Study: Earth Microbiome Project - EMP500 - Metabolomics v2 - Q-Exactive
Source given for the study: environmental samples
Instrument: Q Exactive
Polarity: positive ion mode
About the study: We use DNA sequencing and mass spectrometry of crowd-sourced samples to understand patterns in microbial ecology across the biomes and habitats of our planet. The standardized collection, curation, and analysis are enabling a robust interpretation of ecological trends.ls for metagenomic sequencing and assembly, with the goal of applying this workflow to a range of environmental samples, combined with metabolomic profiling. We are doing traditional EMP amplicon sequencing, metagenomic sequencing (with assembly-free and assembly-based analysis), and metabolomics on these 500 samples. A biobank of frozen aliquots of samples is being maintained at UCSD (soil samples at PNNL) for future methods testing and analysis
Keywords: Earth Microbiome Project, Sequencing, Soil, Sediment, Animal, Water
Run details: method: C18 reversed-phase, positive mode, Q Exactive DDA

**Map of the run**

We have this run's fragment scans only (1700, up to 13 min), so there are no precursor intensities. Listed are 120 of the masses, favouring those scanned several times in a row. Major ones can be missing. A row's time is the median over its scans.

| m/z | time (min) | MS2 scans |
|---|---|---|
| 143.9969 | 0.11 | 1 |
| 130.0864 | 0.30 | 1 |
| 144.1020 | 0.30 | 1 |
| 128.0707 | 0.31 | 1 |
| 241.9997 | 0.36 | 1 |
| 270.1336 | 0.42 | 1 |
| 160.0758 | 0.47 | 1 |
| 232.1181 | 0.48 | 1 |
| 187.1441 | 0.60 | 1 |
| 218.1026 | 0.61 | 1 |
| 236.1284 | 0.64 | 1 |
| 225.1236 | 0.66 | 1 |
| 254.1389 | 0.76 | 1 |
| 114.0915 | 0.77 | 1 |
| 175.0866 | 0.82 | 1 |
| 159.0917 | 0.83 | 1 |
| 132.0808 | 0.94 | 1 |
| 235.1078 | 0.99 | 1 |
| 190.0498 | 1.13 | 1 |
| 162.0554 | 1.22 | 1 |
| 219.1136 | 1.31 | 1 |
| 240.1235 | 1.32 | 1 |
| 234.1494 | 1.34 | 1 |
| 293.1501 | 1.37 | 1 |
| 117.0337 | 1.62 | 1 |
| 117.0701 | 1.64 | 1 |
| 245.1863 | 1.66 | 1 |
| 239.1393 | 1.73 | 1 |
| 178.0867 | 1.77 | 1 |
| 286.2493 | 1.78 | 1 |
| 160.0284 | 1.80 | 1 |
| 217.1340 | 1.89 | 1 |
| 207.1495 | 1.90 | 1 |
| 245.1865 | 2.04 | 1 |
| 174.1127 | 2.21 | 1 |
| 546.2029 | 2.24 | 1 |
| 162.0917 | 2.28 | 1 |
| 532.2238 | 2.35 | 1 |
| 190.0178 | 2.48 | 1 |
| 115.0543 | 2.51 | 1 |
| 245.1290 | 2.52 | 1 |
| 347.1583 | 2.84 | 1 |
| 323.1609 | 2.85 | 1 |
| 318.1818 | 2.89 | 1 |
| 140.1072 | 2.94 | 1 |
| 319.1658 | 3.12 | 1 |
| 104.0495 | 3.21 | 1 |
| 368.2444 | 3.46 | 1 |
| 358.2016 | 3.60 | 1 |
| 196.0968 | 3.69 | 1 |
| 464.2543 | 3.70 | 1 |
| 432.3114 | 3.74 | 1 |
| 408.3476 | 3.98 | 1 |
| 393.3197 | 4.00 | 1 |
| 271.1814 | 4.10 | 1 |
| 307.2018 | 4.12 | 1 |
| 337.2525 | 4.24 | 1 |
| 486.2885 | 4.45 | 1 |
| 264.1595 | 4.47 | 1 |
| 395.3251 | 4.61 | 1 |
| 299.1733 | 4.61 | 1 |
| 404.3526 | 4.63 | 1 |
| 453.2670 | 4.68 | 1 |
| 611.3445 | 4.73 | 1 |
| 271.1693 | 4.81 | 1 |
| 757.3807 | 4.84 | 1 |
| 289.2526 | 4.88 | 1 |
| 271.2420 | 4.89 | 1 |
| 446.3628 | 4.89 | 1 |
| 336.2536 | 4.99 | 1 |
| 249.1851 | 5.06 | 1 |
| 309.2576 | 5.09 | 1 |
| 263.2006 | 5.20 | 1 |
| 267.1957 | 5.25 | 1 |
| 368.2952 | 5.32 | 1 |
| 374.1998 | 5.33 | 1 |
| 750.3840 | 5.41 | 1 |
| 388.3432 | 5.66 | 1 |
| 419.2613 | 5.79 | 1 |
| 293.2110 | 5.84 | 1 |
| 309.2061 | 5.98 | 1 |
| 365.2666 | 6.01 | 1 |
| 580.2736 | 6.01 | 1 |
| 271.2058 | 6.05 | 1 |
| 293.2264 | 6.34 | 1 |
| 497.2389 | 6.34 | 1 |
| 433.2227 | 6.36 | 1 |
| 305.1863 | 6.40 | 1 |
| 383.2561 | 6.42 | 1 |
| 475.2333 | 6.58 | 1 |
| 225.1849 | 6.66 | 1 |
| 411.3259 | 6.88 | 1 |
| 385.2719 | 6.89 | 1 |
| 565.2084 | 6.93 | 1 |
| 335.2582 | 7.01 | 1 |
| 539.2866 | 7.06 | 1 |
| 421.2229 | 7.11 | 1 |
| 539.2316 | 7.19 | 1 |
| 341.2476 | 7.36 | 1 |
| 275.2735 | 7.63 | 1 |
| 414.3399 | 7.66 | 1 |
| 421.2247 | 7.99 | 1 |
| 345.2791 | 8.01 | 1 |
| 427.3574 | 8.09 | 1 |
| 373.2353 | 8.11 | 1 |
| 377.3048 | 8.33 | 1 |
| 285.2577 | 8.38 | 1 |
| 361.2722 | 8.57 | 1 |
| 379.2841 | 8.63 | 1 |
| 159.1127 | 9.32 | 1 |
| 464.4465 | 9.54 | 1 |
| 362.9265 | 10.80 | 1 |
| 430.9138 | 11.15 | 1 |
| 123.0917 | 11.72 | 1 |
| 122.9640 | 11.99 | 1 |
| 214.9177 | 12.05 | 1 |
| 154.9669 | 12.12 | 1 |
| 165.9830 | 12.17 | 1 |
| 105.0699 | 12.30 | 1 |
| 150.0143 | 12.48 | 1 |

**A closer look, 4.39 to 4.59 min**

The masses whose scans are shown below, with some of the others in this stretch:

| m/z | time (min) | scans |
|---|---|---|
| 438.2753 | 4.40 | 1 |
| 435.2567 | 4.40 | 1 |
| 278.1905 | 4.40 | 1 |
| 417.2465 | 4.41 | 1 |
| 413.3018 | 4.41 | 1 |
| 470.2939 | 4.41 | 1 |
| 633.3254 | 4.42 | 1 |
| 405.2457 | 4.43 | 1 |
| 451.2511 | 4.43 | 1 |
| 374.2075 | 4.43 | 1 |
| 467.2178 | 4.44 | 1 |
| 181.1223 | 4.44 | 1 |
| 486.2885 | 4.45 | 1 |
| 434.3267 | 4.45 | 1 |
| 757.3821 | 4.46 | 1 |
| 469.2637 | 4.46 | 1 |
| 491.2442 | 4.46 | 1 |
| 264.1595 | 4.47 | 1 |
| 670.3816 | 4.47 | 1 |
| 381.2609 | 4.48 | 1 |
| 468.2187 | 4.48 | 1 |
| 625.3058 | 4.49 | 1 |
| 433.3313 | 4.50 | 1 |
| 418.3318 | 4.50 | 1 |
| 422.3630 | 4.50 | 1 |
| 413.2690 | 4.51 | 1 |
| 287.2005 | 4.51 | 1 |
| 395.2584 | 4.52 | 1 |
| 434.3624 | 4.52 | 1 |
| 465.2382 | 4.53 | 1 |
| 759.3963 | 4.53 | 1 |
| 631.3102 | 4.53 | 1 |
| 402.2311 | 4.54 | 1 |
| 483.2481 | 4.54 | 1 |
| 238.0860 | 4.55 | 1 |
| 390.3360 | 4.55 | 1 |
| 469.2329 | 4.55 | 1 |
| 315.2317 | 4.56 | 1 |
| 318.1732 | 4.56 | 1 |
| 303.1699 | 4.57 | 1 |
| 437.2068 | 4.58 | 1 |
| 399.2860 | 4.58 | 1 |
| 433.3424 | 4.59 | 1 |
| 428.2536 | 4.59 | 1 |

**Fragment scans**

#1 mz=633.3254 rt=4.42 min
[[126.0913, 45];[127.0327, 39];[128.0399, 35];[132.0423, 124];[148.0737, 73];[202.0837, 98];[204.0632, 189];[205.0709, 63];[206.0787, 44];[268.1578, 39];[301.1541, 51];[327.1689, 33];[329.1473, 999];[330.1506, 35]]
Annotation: Tentative composition C33H46N4NaO7+. This ion alone may not settle the call.
Annotated peaks: m/z 126.0913 C7H12NO+; m/z 132.0423 C6H7NNaO+; m/z 148.0737 C7H11NNaO+; m/z 202.0837 C10H13NNaO2+; m/z 204.0632 C9H11NNaO3+; m/z 205.0709 C8H13O6+; m/z 206.0787 C9H13NNaO3+; m/z 301.1541 C17H21N2O3+; m/z 329.1473 C16H22N2NaO4+

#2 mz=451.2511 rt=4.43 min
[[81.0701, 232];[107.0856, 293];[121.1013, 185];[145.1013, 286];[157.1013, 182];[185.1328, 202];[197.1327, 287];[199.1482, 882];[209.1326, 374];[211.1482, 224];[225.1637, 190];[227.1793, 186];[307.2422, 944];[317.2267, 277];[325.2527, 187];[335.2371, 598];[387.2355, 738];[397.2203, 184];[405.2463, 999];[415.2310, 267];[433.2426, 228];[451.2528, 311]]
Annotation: Precursor ion composition C25H39O5S+; no structure assigned.
Annotated peaks: m/z 81.0701 C6H9+; m/z 107.0856 C8H11+; m/z 145.1013 C11H13+; m/z 157.1013 C12H13+; m/z 185.1328 C14H17+; m/z 197.1327 C15H17+; m/z 199.1482 C15H19+; m/z 209.1326 C16H17+; m/z 211.1482 C16H19+; m/z 225.1637 C17H21+; m/z 227.1793 C17H23+; m/z 307.2422 C23H31+; m/z 317.2267 C24H29+; m/z 325.2527 C23H33O+; m/z 335.2371 C24H31O+; m/z 387.2355 C24H35O2S+; m/z 397.2203 C25H33O2S+; m/z 405.2463 C24H37O3S+; m/z 415.2310 C25H35O3S+; m/z 451.2528 C25H39O5S+ (precursor)

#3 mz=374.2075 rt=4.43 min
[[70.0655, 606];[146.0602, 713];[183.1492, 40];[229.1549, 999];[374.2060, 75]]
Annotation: Ion C20H28N3O4+; neutral C20H27N3O4, RDBE 9; structure open.
Annotated peaks: m/z 70.0655 C4H8N+; m/z 146.0602 C9H8NO+; m/z 229.1549 C11H21N2O3+; m/z 374.2060 C20H28N3O4+ (precursor)

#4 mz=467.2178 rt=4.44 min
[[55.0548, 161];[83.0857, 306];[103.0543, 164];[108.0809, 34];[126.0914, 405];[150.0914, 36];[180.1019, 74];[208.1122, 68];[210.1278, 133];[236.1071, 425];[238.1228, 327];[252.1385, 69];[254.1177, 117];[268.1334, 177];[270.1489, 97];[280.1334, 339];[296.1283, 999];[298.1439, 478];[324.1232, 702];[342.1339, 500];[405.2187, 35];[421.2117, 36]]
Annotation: Composition C26H31N2O6+; not identified further.
Annotated peaks: m/z 55.0548 C4H7+; m/z 83.0857 C6H11+; m/z 103.0543 C8H7+; m/z 126.0914 C7H12NO+; m/z 180.1019 C10H14NO2+; m/z 208.1122 C15H14N+; m/z 210.1278 C15H16N+; m/z 236.1071 C16H14NO+; m/z 238.1228 C16H16NO+; m/z 252.1385 C17H18NO+; m/z 254.1177 C16H16NO2+; m/z 268.1334 C17H18NO2+; m/z 270.1489 C17H20NO2+; m/z 280.1334 C18H18NO2+; m/z 296.1283 C18H18NO3+; m/z 298.1439 C18H20NO3+; m/z 324.1232 C19H18NO4+; m/z 342.1339 C19H20NO5+

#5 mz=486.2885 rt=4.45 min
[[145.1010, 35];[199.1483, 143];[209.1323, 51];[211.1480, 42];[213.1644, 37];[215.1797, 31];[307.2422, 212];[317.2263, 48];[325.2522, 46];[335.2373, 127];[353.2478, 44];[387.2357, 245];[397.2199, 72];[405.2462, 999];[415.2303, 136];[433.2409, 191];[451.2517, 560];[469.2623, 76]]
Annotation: Composition C25H44NO6S+; not identified further. Likely class: Steroids and steroid derivatives.
Annotated peaks: m/z 199.1483 C15H19+; m/z 209.1323 C16H17+; m/z 211.1480 C16H19+; m/z 307.2422 C23H31+; m/z 317.2263 C24H29+; m/z 325.2522 C23H33O+; m/z 335.2373 C24H31O+; m/z 353.2478 C24H33O2+; m/z 387.2357 C24H35O2S+; m/z 397.2199 C25H33O2S+; m/z 405.2462 C24H37O3S+; m/z 415.2303 C25H35O3S+; m/z 433.2409 C25H37O4S+; m/z 451.2517 C25H39O5S+; m/z 469.2623 C25H41O6S+

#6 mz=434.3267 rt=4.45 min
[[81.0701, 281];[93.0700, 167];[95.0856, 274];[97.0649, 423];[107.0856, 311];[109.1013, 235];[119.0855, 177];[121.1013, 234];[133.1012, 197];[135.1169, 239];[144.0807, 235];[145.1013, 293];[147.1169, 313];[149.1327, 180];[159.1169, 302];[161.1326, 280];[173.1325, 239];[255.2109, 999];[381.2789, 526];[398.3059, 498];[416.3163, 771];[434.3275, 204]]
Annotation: Composition C26H44NO4+; not identified further. Likely class: Steroids and steroid derivatives.
Annotated peaks: m/z 81.0701 C6H9+; m/z 93.0700 C7H9+; m/z 95.0856 C7H11+; m/z 97.0649 C6H9O+; m/z 107.0856 C8H11+; m/z 109.1013 C8H13+; m/z 119.0855 C9H11+; m/z 133.1012 C10H13+; m/z 135.1169 C10H15+; m/z 144.0807 C10H10N+; m/z 145.1013 C11H13+; m/z 147.1169 C11H15+; m/z 149.1327 C11H17+; m/z 159.1169 C12H15+; m/z 161.1326 C12H17+; m/z 173.1325 C13H17+; m/z 255.2109 C19H27+; m/z 381.2789 C26H37O2+; m/z 398.3059 C26H40NO2+; m/z 416.3163 C26H42NO3+; m/z 434.3275 C26H44NO4+ (precursor)

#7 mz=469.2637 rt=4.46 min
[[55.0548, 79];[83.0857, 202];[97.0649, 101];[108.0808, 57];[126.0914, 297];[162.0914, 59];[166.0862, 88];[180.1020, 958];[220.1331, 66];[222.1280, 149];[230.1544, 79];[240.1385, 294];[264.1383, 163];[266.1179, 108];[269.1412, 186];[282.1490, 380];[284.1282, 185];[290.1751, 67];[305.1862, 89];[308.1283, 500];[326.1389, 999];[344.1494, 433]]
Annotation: Small ions: 126.0914 C7H12NO+, 108.0808 C7H10N+, 97.0649 C6H9O+, 83.0857 C6H11+, 55.0548 C4H7+.

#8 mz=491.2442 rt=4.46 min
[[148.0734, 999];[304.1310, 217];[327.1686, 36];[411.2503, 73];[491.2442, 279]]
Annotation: Likely formula C25H40O6S ([M+Na]+, ion C25H40NaO6S+). This ion alone may not settle the call.
Annotated peaks: m/z 411.2503 C24H36NaO4+; m/z 491.2442 C25H40NaO6S+ (precursor)

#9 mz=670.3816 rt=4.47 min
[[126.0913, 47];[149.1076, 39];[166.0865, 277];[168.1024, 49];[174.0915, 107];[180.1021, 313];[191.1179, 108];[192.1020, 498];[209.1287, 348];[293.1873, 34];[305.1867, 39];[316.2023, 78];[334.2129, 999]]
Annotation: Small ions: 166.0865 C9H12NO2+.

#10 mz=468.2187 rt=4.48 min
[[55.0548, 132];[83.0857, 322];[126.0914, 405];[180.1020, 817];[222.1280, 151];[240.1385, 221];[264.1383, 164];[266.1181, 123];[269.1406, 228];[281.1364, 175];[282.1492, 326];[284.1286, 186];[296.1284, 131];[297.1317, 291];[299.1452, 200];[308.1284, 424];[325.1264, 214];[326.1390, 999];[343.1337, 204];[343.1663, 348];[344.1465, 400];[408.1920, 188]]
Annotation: Small ions: 126.0914 C7H12NO+, 83.0857 C6H11+.

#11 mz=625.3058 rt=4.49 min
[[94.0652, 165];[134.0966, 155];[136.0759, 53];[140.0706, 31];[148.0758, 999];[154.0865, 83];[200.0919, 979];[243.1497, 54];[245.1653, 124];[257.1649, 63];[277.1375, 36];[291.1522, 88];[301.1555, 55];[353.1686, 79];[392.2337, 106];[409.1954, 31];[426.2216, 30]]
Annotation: Likely formula C33H44N4O6S ([M+H]+, ion C33H45N4O6S+).
Annotated peaks: m/z 94.0652 C6H8N+; m/z 134.0966 C9H12N+; m/z 136.0759 C8H10NO+; m/z 148.0758 C9H10NO+; m/z 154.0865 C8H12NO2+; m/z 200.0919 C9H14NO4+; m/z 243.1497 C15H19N2O+; m/z 245.1653 C15H21N2O+; m/z 257.1649 C16H21N2O+; m/z 291.1522 C16H23N2OS+; m/z 301.1555 C17H21N2O3+; m/z 353.1686 C21H25N2OS+; m/z 392.2337 C24H30N3O2+

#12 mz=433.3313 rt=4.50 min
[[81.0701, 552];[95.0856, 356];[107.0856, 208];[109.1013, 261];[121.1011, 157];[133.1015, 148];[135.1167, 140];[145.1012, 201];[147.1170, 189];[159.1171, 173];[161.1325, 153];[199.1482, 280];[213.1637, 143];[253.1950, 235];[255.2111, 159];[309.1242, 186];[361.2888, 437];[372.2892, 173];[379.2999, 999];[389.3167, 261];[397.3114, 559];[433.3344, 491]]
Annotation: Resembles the [M+H]+ spectrum of 3a,7k-chenodeoxy-cholic-acid (CC(CCC(=O)O)C1CCC2C3C(=O)CC4CC(O)CCC4(C)C3CCC12C, m/z 391.2843); the precursor differs by +C3H6. 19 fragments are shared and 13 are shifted. Likely C27H44O4, observed as [M+H]+. The formula is firmer than the structure.
Annotated peaks: m/z 81.0701 C6H9+; m/z 95.0856 C7H11+; m/z 107.0856 C8H11+; m/z 109.1013 C8H13+; m/z 133.1015 C10H13+; m/z 135.1167 C10H15+; m/z 145.1012 C11H13+; m/z 147.1170 C11H15+; m/z 159.1171 C12H15+; m/z 161.1325 C12H17+; m/z 199.1482 C15H19+; m/z 213.1637 C16H21+; m/z 255.2111 C19H27+; m/z 361.2888 C27H37+; m/z 379.2999 C27H39O+; m/z 397.3114 C27H41O2+; m/z 433.3344 C27H45O4+ (precursor)

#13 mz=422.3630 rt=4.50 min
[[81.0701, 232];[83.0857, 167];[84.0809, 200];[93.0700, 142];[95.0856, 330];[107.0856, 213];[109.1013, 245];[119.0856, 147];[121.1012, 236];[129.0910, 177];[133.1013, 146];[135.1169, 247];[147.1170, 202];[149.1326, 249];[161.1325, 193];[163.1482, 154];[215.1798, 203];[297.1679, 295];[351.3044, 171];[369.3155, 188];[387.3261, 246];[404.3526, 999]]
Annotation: Composition C26H48NO3+; not identified further. Likely class: Steroids and steroid derivatives.
Annotated peaks: m/z 81.0701 C6H9+; m/z 83.0857 C6H11+; m/z 84.0809 C5H10N+; m/z 93.0700 C7H9+; m/z 95.0856 C7H11+; m/z 107.0856 C8H11+; m/z 109.1013 C8H13+; m/z 119.0856 C9H11+; m/z 129.0910 C7H13O2+; m/z 133.1013 C10H13+; m/z 135.1169 C10H15+; m/z 147.1170 C11H15+; m/z 149.1326 C11H17+; m/z 161.1325 C12H17+; m/z 163.1482 C12H19+; m/z 215.1798 C16H23+; m/z 351.3044 C26H39+; m/z 369.3155 C26H41O+; m/z 387.3261 C26H43O2+; m/z 404.3526 C26H46NO2+

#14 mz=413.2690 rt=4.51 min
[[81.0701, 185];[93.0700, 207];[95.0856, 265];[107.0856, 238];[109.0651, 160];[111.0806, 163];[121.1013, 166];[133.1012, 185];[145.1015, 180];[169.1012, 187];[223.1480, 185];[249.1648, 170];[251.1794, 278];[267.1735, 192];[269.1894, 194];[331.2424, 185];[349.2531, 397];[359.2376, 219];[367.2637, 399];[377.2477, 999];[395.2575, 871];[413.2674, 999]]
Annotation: Composition C26H37O4+; not identified further.
Annotated peaks: m/z 81.0701 C6H9+; m/z 93.0700 C7H9+; m/z 95.0856 C7H11+; m/z 107.0856 C8H11+; m/z 109.0651 C7H9O+; m/z 111.0806 C7H11O+; m/z 133.1012 C10H13+; m/z 145.1015 C11H13+; m/z 169.1012 C13H13+; m/z 223.1480 C17H19+; m/z 249.1648 C19H21+; m/z 251.1794 C19H23+; m/z 267.1735 C19H23O+; m/z 269.1894 C19H25O+; m/z 331.2424 C25H31+; m/z 349.2531 C25H33O+; m/z 359.2376 C26H31O+; m/z 367.2637 C25H35O2+; m/z 377.2477 C26H33O2+; m/z 395.2575 C26H35O3+; m/z 413.2674 C26H37O4+ (precursor)

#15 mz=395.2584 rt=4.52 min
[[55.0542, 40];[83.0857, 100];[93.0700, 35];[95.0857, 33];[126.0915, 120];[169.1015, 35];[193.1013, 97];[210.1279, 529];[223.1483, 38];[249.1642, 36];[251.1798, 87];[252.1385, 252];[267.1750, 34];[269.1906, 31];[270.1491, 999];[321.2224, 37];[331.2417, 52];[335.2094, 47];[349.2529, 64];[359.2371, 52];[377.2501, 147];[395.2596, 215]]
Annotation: Small ions: 126.0915 C7H12NO+, 83.0857 C6H11+.

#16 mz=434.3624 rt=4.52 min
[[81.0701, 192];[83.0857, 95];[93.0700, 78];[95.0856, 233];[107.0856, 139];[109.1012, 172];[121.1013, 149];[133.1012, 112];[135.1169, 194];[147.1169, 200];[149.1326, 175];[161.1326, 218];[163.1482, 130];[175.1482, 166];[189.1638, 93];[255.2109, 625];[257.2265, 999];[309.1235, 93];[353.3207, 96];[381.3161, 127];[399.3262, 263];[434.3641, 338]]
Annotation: Composition C27H48NO3+; not identified further. Likely class: Steroids and steroid derivatives.
Annotated peaks: m/z 81.0701 C6H9+; m/z 83.0857 C6H11+; m/z 93.0700 C7H9+; m/z 95.0856 C7H11+; m/z 107.0856 C8H11+; m/z 109.1012 C8H13+; m/z 133.1012 C10H13+; m/z 135.1169 C10H15+; m/z 147.1169 C11H15+; m/z 149.1326 C11H17+; m/z 161.1326 C12H17+; m/z 163.1482 C12H19+; m/z 175.1482 C13H19+; m/z 189.1638 C14H21+; m/z 257.2265 C19H29+; m/z 353.3207 C26H41+; m/z 381.3161 C27H41O+; m/z 399.3262 C27H43O2+; m/z 434.3641 C27H48NO3+ (precursor)

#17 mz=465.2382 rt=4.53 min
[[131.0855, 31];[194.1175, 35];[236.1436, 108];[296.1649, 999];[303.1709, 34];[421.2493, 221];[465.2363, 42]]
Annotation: Tentative composition C27H33N2O5+.
Annotated peaks: m/z 236.1436 C17H18N+; m/z 296.1649 C19H22NO2+; m/z 421.2493 C26H33N2O3+; m/z 465.2363 C27H33N2O5+ (precursor)

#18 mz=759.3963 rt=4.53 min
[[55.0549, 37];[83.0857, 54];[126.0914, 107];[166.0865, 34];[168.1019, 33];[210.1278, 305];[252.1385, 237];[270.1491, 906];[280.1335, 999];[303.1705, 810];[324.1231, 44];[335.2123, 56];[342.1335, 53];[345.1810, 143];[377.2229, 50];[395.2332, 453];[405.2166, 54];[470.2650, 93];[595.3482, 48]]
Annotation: Ranked ion formulas (unconfirmed): C42H55N4O9+, score 0.10. Small ions: 126.0914 C7H12NO+, 83.0857 C6H11+.

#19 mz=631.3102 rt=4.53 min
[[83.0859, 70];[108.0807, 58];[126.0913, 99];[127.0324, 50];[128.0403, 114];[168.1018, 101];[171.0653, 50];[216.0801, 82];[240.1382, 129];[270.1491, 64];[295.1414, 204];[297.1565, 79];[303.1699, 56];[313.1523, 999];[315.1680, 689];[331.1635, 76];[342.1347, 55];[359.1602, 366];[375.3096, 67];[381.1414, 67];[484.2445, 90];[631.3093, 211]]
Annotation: Likely formula C33H44N4O7 ([M+Na]+, ion C33H44N4NaO7+). This ion alone may not settle the call.
Annotated peaks: m/z 83.0859 C6H11+; m/z 108.0807 C7H10N+; m/z 126.0913 C7H12NO+; m/z 168.1018 C9H14NO2+; m/z 171.0653 C8H11O4+; m/z 216.0801 C16H10N+; m/z 240.1382 C16H18NO+; m/z 270.1491 C17H20NO2+; m/z 295.1414 C16H20N2NaO2+; m/z 303.1699 C17H23N2O3+; m/z 313.1523 C16H22N2NaO3+; m/z 315.1680 C16H24N2NaO3+; m/z 331.1635 C16H24N2NaO4+; m/z 342.1347 C19H20NO5+; m/z 359.1602 C19H23N2O5+; m/z 631.3093 C33H44N4NaO7+ (precursor)

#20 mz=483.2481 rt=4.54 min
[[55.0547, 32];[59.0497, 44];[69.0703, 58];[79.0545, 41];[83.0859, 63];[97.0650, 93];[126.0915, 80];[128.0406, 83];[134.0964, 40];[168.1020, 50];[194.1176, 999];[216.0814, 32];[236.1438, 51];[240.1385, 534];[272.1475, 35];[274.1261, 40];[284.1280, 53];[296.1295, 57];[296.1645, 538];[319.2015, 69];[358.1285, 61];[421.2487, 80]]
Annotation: Tentative composition C27H35N2O6+. This ion alone may not settle the call.
Annotated peaks: m/z 59.0497 C3H7O+; m/z 69.0703 C5H9+; m/z 79.0545 C6H7+; m/z 83.0859 C6H11+; m/z 97.0650 C6H9O+; m/z 126.0915 C7H12NO+; m/z 134.0964 C9H12N+; m/z 168.1020 C9H14NO2+; m/z 194.1176 C11H16NO2+; m/z 236.1438 C17H18N+; m/z 240.1385 C16H18NO+; m/z 284.1280 C17H18NO3+; m/z 296.1645 C19H22NO2+; m/z 319.2015 C18H27N2O3+; m/z 358.1285 C19H20NO6+; m/z 421.2487 C26H33N2O3+

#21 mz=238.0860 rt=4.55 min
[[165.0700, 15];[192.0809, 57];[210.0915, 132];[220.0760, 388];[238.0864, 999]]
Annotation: Likely formula C15H11NO2 ([M+H]+, ion C15H12NO2+).
Structure candidates for C15H11NO2 [M+H]+, most likely first: 3-[(2-hydroxyphenyl)methylidene]-1H-indol-2-one, O=C1Nc2ccccc2C1=Cc1ccccc1O 0.10; 3-[(4-hydroxyphenyl)methylidene]-1H-indol-2-one, O=C1Nc2ccccc2C1=Cc1ccc(O)cc1 0.07; 2-[(2-hydroxyphenyl)methylidene]-1H-indol-3-one, O=C1C(=Cc2ccccc2O)Nc2ccccc21 0.04; none of these 0.79
Annotated peaks: m/z 192.0809 C14H10N+; m/z 210.0915 C14H12NO+; m/z 220.0760 C15H10NO+; m/z 238.0864 C15H12NO2+ (precursor)

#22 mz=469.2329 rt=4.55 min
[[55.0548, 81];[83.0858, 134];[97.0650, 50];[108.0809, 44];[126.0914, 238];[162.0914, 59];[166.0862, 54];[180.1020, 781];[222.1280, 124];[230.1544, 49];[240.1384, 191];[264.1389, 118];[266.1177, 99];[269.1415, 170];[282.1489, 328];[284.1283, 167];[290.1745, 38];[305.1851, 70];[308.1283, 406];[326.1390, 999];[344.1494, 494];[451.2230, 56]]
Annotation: Tentative composition C26H33N2O6+.
Annotated peaks: m/z 55.0548 C4H7+; m/z 83.0858 C6H11+; m/z 97.0650 C6H9O+; m/z 108.0809 C7H10N+; m/z 126.0914 C7H12NO+; m/z 162.0914 C10H12NO+; m/z 166.0862 C9H12NO2+; m/z 180.1020 C10H14NO2+; m/z 222.1280 C16H16N+; m/z 230.1544 C15H20NO+; m/z 240.1384 C16H18NO+; m/z 264.1389 C18H18NO+; m/z 266.1177 C17H16NO2+; m/z 269.1415 C17H19NO2+•; m/z 282.1489 C18H20NO2+; m/z 284.1283 C17H18NO3+; m/z 305.1851 C17H25N2O3+; m/z 308.1283 C19H18NO3+; m/z 326.1390 C19H20NO4+; m/z 344.1494 C19H22NO5+; m/z 451.2230 C26H31N2O5+

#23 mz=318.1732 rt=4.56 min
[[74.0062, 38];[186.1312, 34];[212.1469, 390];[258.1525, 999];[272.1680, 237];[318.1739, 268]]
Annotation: Likely formula C15H27NO4S ([M+H]+, ion C15H28NO4S+). Likely class: Carboxylic acids and derivatives.
Annotated peaks: m/z 212.1469 C12H22NS+; m/z 258.1525 C13H24NO2S+; m/z 272.1680 C14H26NO2S+; m/z 318.1739 C15H28NO4S+ (precursor)

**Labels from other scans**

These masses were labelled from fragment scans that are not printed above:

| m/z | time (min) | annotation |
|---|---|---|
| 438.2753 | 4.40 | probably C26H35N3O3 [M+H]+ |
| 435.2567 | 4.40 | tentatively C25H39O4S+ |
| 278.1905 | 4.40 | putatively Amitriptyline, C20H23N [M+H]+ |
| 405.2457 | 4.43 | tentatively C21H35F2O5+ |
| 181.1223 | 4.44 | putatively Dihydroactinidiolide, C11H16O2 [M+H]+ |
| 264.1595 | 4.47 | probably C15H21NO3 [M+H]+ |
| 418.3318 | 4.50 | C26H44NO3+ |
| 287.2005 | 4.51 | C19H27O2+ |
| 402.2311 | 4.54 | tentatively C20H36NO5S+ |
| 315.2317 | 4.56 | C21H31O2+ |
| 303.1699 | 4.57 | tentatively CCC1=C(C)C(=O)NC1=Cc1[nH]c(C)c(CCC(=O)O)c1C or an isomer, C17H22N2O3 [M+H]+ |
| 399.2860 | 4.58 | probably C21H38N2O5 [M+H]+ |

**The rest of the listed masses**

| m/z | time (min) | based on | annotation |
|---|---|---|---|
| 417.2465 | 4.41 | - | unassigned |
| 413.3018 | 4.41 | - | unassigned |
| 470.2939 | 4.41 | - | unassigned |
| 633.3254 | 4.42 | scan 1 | tentatively C33H46N4NaO7+ |
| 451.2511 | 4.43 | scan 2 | C25H39O5S+ |
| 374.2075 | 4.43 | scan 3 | C20H28N3O4+ |
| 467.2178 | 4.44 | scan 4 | C26H31N2O6+ |
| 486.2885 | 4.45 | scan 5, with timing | probably [M+NH4]+ of the molecule that gives 491.2442 (C25H40O6S) |
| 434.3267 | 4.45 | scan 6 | C26H44NO4+ |
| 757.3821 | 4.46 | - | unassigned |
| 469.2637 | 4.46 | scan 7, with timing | probably [M+H]+ of the molecule that gives 491.2442 (C25H40O6S) |
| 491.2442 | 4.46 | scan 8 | probably C25H40O6S [M+Na]+ |
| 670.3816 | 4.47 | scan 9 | unassigned |
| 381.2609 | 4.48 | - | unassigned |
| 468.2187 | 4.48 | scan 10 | unassigned |
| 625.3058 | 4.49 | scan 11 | probably C33H44N4O6S [M+H]+ |
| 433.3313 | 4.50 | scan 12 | probably C27H44O4 [M+H]+ |
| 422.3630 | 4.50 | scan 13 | C26H48NO3+ |
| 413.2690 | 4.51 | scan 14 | C26H37O4+ |
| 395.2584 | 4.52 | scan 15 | unassigned |
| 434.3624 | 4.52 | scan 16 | C27H48NO3+ |
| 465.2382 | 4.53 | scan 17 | tentatively C27H33N2O5+ |
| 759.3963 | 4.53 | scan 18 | unassigned |
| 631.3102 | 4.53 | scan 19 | probably C33H44N4O7 [M+Na]+ |
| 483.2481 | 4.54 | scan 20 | tentatively C27H35N2O6+ |
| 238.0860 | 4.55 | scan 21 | probably C15H11NO2 [M+H]+ |
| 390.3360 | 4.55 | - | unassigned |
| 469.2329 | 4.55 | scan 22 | tentatively C26H33N2O6+ |
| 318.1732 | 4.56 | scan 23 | probably C15H27NO4S [M+H]+ |
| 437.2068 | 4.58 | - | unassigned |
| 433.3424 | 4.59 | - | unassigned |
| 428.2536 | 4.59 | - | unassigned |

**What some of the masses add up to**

- At 4.46 min, 3 masses probably come from one molecule, C25H40O6S: 491.2442 [M+Na]+, 469.2637 [M+H]+ and 486.2885 [M+NH4]+.